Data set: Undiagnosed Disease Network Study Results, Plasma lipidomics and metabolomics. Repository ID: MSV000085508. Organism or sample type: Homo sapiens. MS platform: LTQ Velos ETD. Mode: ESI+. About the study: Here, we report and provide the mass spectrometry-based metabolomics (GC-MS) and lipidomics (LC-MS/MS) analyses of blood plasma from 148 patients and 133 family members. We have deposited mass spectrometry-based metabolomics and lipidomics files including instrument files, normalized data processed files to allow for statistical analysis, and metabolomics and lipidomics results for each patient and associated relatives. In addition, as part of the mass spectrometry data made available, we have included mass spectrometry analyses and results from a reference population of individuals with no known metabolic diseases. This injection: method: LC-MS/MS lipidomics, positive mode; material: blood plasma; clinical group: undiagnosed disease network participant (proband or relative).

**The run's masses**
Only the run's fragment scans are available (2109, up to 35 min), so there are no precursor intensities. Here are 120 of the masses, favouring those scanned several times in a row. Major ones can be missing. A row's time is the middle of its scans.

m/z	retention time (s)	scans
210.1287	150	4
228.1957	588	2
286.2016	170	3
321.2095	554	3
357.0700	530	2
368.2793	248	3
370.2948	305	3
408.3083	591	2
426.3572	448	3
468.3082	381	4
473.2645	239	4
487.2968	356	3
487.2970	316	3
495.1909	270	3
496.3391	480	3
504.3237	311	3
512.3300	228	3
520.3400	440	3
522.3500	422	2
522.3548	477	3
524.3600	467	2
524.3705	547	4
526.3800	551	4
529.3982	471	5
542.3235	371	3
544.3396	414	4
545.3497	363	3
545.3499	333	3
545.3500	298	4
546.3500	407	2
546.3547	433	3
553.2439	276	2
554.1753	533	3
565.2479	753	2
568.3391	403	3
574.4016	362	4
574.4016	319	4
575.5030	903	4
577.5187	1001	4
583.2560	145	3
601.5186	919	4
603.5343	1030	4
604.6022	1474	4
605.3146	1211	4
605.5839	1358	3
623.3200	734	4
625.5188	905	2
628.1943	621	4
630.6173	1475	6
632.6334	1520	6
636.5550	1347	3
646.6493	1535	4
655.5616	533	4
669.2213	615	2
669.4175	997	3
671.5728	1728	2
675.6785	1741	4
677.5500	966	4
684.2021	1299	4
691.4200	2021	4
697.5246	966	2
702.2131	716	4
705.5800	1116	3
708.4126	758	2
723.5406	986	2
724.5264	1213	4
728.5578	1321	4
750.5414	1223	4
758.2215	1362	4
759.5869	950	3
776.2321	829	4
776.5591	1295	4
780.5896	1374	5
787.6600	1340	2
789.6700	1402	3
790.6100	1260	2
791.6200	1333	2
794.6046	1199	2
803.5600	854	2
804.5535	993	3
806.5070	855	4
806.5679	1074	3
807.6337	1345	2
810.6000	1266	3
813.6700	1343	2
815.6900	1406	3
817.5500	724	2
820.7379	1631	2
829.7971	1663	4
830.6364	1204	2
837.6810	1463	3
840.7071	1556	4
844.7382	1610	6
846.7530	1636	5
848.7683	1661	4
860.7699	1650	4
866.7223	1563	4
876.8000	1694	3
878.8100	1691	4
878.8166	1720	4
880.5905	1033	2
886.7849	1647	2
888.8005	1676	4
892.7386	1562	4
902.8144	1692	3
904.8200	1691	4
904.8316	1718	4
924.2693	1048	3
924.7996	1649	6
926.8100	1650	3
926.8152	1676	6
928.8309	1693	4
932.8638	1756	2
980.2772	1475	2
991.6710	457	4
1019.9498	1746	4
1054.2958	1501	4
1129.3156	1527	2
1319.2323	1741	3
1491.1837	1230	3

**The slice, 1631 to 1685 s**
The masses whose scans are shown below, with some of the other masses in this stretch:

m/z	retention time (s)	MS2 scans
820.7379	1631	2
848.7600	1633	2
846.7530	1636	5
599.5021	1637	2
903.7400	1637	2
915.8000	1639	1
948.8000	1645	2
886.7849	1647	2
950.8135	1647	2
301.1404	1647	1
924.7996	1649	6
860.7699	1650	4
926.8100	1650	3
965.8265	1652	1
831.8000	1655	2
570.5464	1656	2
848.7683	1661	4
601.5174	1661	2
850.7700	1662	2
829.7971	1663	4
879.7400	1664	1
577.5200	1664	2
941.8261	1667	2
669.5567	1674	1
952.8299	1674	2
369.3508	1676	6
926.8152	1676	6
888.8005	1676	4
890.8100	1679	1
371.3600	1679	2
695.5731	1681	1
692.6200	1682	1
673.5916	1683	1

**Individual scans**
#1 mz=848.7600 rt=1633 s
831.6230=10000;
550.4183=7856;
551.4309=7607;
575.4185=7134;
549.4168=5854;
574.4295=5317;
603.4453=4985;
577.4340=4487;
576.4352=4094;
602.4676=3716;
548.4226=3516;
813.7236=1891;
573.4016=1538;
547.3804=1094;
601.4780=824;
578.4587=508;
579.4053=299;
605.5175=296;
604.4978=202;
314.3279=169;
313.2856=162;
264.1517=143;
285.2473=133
Ion formula C53H100NO6+; adduct and structure open. The selected precursor is its M+2 isotope peak.

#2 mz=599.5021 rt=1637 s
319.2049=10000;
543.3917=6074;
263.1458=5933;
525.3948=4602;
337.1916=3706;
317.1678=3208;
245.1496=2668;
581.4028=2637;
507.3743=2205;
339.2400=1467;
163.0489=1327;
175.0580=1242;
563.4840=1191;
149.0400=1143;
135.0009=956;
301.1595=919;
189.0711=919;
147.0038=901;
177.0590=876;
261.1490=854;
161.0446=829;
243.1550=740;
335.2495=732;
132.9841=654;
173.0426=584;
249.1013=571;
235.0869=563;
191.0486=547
Best ion formula, uncertain: C39H67O4+. Some main peaks are unassigned, so the spectrum may be mixed.

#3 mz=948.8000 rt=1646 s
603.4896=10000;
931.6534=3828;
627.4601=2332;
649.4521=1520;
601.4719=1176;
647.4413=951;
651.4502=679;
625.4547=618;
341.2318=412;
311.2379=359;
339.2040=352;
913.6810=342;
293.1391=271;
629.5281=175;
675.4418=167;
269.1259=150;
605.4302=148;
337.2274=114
Best ion formula, uncertain: C61H106NO6+.

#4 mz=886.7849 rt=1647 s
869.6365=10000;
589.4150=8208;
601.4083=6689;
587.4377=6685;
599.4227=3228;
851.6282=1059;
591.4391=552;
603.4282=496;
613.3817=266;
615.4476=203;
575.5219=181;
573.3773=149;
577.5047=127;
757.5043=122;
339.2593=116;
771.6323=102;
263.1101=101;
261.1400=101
Ion formula C56H104NO6+; adduct and structure open. A better scan would help confirm this. Some main peaks are unassigned, so the spectrum may be mixed.

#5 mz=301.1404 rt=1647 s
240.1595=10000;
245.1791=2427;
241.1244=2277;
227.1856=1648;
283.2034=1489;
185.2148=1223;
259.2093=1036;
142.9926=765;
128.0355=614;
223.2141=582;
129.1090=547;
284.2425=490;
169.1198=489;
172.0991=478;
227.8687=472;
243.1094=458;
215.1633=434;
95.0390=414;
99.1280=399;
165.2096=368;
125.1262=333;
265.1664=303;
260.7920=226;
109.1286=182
Ion formula C16H22NaO4+; adduct and structure open. Another ion of the same compound would help confirm this. Some main peaks are unassigned, so the spectrum may be mixed.

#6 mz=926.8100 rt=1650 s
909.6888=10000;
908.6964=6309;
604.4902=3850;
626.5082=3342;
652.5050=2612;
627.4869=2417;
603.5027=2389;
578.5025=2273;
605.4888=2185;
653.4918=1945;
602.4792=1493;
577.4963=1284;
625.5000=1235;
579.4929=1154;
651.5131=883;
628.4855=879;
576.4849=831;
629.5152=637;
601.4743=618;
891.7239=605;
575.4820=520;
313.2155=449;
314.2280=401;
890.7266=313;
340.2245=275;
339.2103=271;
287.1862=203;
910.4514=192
Best ion formula, uncertain: C59H106NO6+. The selected precursor is its M+2 isotope peak.

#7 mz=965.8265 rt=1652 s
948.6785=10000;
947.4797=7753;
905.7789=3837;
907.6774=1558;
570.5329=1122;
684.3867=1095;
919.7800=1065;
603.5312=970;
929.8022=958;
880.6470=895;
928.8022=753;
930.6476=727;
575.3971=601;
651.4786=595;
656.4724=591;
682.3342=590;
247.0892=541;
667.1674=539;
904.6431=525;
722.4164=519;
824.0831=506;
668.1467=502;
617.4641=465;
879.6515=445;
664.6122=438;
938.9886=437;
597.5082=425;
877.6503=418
Best ion formula, uncertain: C61H109N2O6+. Another ion of the same compound would help confirm this.

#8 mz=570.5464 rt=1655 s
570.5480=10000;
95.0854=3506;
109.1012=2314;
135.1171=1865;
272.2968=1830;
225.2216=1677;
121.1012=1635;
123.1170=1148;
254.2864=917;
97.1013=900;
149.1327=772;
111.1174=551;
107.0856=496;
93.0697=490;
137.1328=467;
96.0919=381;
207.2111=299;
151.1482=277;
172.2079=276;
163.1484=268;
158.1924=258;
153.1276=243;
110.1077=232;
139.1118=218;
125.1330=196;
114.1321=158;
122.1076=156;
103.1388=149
Best ion formula, uncertain: C35H72NO4+. A better scan would help confirm this. Estimated probability 0.62.
Assigned peaks:
  570.5480 C35H72NO4+ precursor
  225.2216 C15H29O+
  207.2111 C15H27+
  163.1484 C12H19+
  153.1276 C10H17O+
  151.1482 C11H19+
  149.1327 C11H17+
  139.1118 C9H15O+
  137.1328 C10H17+
  135.1171 C10H15+
  125.1330 C9H17+
  123.1170 C9H15+
  121.1012 C9H13+
  111.1174 C8H15+
  109.1012 C8H13+
  107.0856 C8H11+
  97.1013 C7H13+
  95.0854 C7H11+
  93.0697 C7H9+

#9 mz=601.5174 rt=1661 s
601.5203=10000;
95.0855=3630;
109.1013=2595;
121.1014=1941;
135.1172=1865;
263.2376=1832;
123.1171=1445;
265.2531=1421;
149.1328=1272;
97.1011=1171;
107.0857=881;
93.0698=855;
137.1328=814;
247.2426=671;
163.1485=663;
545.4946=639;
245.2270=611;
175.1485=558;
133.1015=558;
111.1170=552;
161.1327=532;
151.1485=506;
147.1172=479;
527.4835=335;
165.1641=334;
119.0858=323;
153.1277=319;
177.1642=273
C39H69O4+; most likely C39H70O5 as [M+H-H2O]+. No structure assigned. Estimated probability 0.85.
Assigned peaks:
  601.5203 C39H69O4+ precursor
  545.4946 C36H65O3+ loss of C3H4O
  527.4835 C36H63O2+ loss of C3H6O2
  265.2531 C18H33O+
  263.2376 C18H31O+
  247.2426 C18H31+
  245.2270 C18H29+
  177.1642 C13H21+
  175.1485 C13H19+
  165.1641 C12H21+
  163.1485 C12H19+
  161.1327 C12H17+
  153.1277 C10H17O+
  151.1485 C11H19+
  149.1328 C11H17+
  147.1172 C11H15+
  137.1328 C10H17+
  135.1172 C10H15+
  133.1015 C10H13+
  123.1171 C9H15+
  121.1014 C9H13+
  119.0858 C9H11+
  111.1170 C8H15+
  109.1013 C8H13+
  107.0857 C8H11+
  97.1011 C7H13+
  95.0855 C7H11+
  93.0698 C7H9+

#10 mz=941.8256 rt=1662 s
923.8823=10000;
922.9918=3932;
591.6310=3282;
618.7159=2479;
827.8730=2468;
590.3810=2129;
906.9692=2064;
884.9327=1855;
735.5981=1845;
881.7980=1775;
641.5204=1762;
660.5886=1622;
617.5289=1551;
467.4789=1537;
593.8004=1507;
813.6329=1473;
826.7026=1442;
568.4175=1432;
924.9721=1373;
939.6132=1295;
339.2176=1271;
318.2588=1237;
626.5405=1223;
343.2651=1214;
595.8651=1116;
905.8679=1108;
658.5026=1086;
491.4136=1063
Best ion formula, uncertain: C59H109N2O6+. Another ion of the same compound would help confirm this.

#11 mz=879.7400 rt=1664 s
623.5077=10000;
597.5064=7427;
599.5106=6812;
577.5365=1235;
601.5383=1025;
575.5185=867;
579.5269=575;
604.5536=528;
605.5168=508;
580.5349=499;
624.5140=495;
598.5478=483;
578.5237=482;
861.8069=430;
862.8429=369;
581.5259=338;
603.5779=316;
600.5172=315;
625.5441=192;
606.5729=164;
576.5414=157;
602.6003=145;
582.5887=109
Best ion formula, uncertain: C55H100NaO6+. A better scan would help confirm this.

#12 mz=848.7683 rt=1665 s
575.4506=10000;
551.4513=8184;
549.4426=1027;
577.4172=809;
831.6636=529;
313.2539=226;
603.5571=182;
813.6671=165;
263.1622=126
Ion formula C53H102NO6+; adduct and structure open. A better scan would help confirm this. Some main peaks are unassigned, so the spectrum may be mixed.

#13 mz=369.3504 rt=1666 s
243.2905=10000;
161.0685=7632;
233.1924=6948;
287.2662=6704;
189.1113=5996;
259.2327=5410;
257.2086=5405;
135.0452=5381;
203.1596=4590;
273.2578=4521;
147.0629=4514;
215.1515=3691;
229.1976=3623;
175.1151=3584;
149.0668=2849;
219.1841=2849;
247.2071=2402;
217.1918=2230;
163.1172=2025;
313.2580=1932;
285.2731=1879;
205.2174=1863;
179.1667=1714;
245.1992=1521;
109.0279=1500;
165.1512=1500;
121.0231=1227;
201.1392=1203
Best ion formula, uncertain: C27H45+. A better scan would help confirm this. Some main peaks are unassigned, so the spectrum may be mixed.

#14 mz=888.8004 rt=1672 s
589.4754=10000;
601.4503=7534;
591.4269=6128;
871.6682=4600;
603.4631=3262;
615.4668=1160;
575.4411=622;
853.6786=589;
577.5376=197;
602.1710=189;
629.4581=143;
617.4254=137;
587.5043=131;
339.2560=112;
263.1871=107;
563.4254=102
Best ion formula, uncertain: C56H106NO6+. Some main peaks are unassigned, so the spectrum may be mixed.

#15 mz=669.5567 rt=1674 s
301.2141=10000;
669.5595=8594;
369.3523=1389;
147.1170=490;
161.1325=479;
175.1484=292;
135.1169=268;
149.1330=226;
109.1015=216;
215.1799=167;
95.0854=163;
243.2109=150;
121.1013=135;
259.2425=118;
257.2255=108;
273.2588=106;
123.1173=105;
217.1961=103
A weak lead: CE 18:3, C45H74O2, [M+Na]+. Estimated probability 0.55.
Assigned peaks:
  669.5595 C45H74NaO2+ precursor
  369.3523 C27H45+
  301.2141 C18H30NaO2+
  161.1325 C12H17+
  147.1170 C11H15+

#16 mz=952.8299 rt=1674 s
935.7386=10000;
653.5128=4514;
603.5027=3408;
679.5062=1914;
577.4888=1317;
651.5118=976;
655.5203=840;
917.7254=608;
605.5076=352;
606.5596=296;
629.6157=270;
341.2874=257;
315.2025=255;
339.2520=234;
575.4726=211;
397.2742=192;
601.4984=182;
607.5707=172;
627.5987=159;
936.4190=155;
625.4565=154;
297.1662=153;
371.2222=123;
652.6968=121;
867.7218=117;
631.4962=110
Ion formula C61H110NO6+; adduct and structure open. A better scan would help confirm this. Some main peaks are unassigned, so the spectrum may be mixed.

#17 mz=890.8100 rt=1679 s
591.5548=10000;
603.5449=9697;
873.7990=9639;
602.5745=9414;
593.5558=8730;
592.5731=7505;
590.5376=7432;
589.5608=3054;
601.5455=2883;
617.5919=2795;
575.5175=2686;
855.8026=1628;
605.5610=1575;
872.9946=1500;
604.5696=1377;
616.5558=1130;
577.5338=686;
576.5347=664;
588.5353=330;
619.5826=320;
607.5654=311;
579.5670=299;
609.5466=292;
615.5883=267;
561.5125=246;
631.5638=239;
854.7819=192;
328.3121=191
Best ion formula, uncertain: C56H106NO6+. The selected precursor is its M+2 isotope peak.

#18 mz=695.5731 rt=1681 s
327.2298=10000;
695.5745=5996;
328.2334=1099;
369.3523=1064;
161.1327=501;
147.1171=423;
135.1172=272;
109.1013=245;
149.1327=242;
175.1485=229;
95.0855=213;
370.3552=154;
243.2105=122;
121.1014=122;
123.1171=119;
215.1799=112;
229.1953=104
Probably CE 20:4, C47H76O2, as [M+Na]+. Estimated probability 0.80.
Assigned peaks:
  695.5745 C47H76NaO2+ precursor
  369.3523 C27H45+
  327.2298 C20H32NaO2+
  161.1327 C12H17+
  147.1171 C11H15+

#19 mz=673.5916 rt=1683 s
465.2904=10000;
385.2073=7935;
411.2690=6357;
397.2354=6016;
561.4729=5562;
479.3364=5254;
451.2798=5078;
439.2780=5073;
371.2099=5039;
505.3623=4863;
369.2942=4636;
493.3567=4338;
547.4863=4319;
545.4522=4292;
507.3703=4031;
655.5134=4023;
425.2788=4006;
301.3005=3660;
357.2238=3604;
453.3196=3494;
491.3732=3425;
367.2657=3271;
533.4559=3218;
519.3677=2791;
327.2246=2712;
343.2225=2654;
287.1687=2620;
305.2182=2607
Comes out with scan 18, and the two masses fit one molecule, C47H76O2, as [M+Na]+ there and [M+H]+ here. That would make the ion C47H77O2+.

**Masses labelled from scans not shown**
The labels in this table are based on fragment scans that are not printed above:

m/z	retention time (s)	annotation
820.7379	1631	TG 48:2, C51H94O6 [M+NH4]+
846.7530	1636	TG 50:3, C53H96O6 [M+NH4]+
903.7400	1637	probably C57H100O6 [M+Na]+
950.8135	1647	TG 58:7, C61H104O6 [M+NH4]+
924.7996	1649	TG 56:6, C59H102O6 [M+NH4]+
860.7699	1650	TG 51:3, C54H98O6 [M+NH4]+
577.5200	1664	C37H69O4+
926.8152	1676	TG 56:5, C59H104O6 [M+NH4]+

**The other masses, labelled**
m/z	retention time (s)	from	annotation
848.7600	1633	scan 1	perhaps an isotope peak of C53H100NO6+
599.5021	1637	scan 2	tentatively C39H67O4+ (the spectrum may be mixed)
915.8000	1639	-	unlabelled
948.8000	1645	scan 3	tentatively C61H106NO6+
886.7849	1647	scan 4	probably C56H104NO6+ (the spectrum may be mixed)
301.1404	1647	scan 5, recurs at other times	probably C16H22NaO4+ (the spectrum may be mixed) (perhaps background, or a peak's tail)
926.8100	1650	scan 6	perhaps an isotope peak of C59H106NO6+
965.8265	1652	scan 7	tentatively C61H109N2O6+
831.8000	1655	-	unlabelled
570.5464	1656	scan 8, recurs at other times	tentatively C35H72NO4+ (perhaps background, or a peak's tail)
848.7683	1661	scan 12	probably C53H102NO6+ (the spectrum may be mixed)
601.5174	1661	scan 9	probably C39H70O5 [M+H-H2O]+
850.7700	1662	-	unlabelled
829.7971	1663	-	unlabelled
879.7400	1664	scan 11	tentatively C55H100NaO6+
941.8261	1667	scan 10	tentatively C59H109N2O6+
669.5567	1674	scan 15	tentatively CE 18:3, C45H74O2 [M+Na]+
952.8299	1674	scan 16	probably C61H110NO6+ (the spectrum may be mixed)
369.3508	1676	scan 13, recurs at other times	tentatively C27H45+ (the spectrum may be mixed) (perhaps background, or a peak's tail)
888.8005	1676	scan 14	tentatively C56H106NO6+ (the spectrum may be mixed)
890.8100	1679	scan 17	perhaps an isotope peak of C56H106NO6+
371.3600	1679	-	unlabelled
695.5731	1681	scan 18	likely CE 20:4, C47H76O2 [M+Na]+
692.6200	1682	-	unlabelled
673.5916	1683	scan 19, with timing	probably [M+H]+ of the molecule that gives 695.5731 (likely CE 20:4)

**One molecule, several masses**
- At 1681 s, 2 masses probably come from one molecule, likely CE 20:4 (C47H76O2): 695.5731 [M+Na]+ and 673.5916 [M+H]+.